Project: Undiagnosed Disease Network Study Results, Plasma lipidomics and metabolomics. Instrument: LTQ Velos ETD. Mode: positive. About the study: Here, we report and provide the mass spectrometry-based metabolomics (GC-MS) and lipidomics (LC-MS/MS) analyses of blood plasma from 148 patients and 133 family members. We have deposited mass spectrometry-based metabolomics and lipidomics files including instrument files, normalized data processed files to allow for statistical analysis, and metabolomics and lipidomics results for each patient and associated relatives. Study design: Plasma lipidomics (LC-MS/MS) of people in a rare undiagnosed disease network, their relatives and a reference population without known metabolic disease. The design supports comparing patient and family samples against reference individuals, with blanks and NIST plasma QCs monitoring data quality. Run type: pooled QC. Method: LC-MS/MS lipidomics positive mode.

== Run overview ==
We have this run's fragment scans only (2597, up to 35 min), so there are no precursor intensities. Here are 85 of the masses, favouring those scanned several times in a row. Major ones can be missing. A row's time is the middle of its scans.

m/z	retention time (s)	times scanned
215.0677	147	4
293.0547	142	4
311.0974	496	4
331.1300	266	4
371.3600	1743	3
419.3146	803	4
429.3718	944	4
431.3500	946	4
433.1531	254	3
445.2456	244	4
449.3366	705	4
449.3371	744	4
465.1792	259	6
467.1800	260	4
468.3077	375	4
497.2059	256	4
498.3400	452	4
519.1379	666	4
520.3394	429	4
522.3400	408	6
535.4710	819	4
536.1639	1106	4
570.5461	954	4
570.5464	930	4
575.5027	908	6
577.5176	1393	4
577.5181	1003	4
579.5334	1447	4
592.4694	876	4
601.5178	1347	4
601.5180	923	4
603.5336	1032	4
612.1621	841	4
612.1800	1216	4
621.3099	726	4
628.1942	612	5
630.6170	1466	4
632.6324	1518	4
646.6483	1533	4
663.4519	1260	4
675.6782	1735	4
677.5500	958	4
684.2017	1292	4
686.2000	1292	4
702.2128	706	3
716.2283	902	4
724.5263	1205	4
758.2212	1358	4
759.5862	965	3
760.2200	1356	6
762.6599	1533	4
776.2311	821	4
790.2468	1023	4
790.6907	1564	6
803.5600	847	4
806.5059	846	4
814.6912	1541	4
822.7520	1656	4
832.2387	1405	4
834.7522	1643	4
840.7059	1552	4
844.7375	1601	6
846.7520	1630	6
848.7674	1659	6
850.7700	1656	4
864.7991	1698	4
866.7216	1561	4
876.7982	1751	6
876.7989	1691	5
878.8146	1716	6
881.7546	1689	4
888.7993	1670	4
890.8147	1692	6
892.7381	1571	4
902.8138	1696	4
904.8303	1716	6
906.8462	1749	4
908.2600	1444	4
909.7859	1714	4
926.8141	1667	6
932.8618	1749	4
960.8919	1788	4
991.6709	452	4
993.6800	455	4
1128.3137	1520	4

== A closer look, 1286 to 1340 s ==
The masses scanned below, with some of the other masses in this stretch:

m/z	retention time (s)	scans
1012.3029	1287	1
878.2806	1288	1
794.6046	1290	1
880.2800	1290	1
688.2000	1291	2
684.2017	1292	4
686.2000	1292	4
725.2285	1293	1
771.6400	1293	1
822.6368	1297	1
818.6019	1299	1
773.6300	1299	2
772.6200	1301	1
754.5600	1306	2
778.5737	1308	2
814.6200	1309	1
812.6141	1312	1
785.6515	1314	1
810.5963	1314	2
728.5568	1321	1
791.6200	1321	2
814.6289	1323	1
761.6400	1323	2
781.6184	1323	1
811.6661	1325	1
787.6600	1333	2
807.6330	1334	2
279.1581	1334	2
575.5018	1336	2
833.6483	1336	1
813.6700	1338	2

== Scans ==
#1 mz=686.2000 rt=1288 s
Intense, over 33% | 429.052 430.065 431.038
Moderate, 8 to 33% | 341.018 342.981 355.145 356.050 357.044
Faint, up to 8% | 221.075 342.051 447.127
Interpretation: Reads as siloxane background ion. This scan alone may not settle the call. (p = 0.93)

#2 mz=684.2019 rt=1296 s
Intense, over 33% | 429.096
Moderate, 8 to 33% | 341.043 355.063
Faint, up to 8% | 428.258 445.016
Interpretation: Reads as siloxane background ion. This scan alone may not settle the call. (p = 0.93)

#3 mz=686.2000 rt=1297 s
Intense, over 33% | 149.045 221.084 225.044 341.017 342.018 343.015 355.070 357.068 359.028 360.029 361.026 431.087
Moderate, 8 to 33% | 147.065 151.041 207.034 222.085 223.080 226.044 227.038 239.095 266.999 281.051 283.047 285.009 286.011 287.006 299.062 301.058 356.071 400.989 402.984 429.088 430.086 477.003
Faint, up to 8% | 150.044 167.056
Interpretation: Fragments with one fitting formula: 167.056 C6H7N4O2+, 149.045 C5H9O5+, 147.065 C6H11O4+. Formula: undetermined. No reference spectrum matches.

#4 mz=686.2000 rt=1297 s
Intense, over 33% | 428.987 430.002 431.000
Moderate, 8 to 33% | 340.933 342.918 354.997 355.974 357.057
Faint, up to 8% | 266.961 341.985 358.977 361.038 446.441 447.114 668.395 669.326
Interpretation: Reads as siloxane background ion. This scan alone may not settle the call. (p = 0.93)

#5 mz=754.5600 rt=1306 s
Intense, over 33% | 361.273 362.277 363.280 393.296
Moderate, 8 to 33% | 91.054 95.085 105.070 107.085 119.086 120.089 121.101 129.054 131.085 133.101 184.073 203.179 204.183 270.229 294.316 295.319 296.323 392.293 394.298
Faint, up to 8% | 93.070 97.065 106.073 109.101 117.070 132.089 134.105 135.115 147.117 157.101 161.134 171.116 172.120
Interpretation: Fragments with one fitting formula: 133.101 C10H13+, 129.054 C6H9O3+, 121.101 C9H13+, 119.086 C9H11+, 91.054 C7H7+. Possible markers: 91.054 (benzyl or tropylium). Formula: undetermined. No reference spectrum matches.

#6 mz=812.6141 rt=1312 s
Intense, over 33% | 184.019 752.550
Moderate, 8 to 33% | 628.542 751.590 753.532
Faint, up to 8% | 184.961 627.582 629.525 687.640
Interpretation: Best ion formula, uncertain: C46H87NO8P+. This scan alone may not settle the call. Some main peaks are unassigned, so the spectrum may be mixed.

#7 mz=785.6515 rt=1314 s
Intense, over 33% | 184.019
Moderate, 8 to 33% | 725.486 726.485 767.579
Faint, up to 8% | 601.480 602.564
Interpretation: Best ion formula, uncertain: C45H90N2O6P+.

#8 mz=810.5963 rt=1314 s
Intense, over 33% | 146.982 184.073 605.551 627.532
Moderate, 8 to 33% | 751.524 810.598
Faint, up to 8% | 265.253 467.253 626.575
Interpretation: Neutral losses: C3H9N to 751.524. Composition C44H86NNaO8P+; not identified further. This scan alone may not settle the call. (p = 0.92)

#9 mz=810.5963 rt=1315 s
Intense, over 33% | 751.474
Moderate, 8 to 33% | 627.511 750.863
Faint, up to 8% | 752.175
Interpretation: Best ion formula, uncertain: C46H85NO8P+. This scan alone may not settle the call. Some main peaks are unassigned, so the spectrum may be mixed.

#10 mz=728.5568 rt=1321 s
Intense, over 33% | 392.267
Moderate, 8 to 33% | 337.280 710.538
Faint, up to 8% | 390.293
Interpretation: Composition C41H79NO7P+; not identified further.

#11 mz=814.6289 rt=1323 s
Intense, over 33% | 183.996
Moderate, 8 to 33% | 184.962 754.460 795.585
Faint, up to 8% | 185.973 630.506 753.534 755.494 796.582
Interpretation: Best ion formula, uncertain: C46H89NO8P+. This scan alone may not settle the call.

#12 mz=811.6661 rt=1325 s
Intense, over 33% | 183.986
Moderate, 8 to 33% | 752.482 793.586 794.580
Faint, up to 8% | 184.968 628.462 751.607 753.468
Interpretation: Best ion formula, uncertain: C47H92N2O6P+. This scan alone may not settle the call.

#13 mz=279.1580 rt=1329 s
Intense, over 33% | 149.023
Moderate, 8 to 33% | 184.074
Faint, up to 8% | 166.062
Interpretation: C16H23O4+; most likely C16H22O4 as [M+H]+. No structure assigned. (p = 0.86).
Ranked candidates for C16H22O4 [M+H]+: Dibutyl phthalate, CCCCOC(=O)c1ccccc1C(=O)OCCCC, p=0.22; Diisobutyl phthalate, CC(C)COC(=O)c1ccccc1C(=O)OCC(C)C, p=0.05; Octyl hydrogen phthalate, CCCCCCCCOC(=O)c1ccccc1C(=O)O, p=0.04; none of these, p=0.69

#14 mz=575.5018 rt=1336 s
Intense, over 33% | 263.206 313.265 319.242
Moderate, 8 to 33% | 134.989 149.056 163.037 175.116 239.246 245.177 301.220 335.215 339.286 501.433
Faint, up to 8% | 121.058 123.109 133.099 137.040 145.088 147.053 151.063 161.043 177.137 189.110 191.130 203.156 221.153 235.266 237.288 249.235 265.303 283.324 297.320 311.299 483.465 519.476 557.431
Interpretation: Composition C37H67O4+; not identified further. This scan alone may not settle the call. Some main peaks are unassigned, so the spectrum may be mixed.

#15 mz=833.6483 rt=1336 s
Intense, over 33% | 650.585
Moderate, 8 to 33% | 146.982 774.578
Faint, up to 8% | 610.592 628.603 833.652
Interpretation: Neutral losses: C3H9N to 774.578. Assigned ions: 774.578 C44H82NNaO6P+, 146.982 C2H5NaO4P+. Probably SM 42:3;O2, C47H91N2O6P, as [M+Na]+. (p = 0.86)

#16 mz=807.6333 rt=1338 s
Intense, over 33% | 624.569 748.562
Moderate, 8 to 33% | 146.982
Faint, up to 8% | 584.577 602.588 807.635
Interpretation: Neutral losses: C3H9N to 748.562. A weak lead: SM 40:2;O2, C45H89N2O6P, [M+Na]+. (p = 0.51)

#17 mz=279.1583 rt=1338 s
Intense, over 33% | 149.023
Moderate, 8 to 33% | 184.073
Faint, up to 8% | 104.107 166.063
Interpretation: [M+H]+ of C16H22O4; a weak lead is Dibutyl phthalate, CCCCOC(=O)c1ccccc1C(=O)OCCCC or something close to it. (p = 0.51) Likely class: Benzene and substituted derivatives.

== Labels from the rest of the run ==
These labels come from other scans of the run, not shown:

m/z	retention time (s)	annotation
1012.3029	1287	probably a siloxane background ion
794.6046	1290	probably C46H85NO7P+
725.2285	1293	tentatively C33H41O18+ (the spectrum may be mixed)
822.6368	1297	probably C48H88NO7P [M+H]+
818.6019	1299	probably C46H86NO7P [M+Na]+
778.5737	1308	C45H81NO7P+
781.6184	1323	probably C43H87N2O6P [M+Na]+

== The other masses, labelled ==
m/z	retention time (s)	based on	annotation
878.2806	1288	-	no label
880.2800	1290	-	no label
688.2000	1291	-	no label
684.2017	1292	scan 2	probably a siloxane background ion
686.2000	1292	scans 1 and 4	probably a siloxane background ion
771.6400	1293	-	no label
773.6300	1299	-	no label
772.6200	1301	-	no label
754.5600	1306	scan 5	no label
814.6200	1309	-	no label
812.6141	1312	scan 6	tentatively C46H87NO8P+ (the spectrum may be mixed)
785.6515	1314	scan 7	tentatively C45H90N2O6P+
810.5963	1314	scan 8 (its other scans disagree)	probably C44H86NNaO8P+
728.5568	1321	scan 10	probably C41H79NO7P+
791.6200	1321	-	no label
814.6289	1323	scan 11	tentatively C46H89NO8P+
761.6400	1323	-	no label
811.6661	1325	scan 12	tentatively C47H92N2O6P+
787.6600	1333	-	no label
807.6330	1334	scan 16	tentatively SM 40:2;O2, C45H89N2O6P [M+Na]+
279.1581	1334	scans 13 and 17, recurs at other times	tentatively Dibutyl phthalate or an isomer, C16H22O4 [M+H]+, usually a lab contaminant (perhaps background, or a peak's tail)
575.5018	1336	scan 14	probably C37H67O4+ (the spectrum may be mixed)
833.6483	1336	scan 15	likely SM 42:3;O2, C47H91N2O6P [M+Na]+
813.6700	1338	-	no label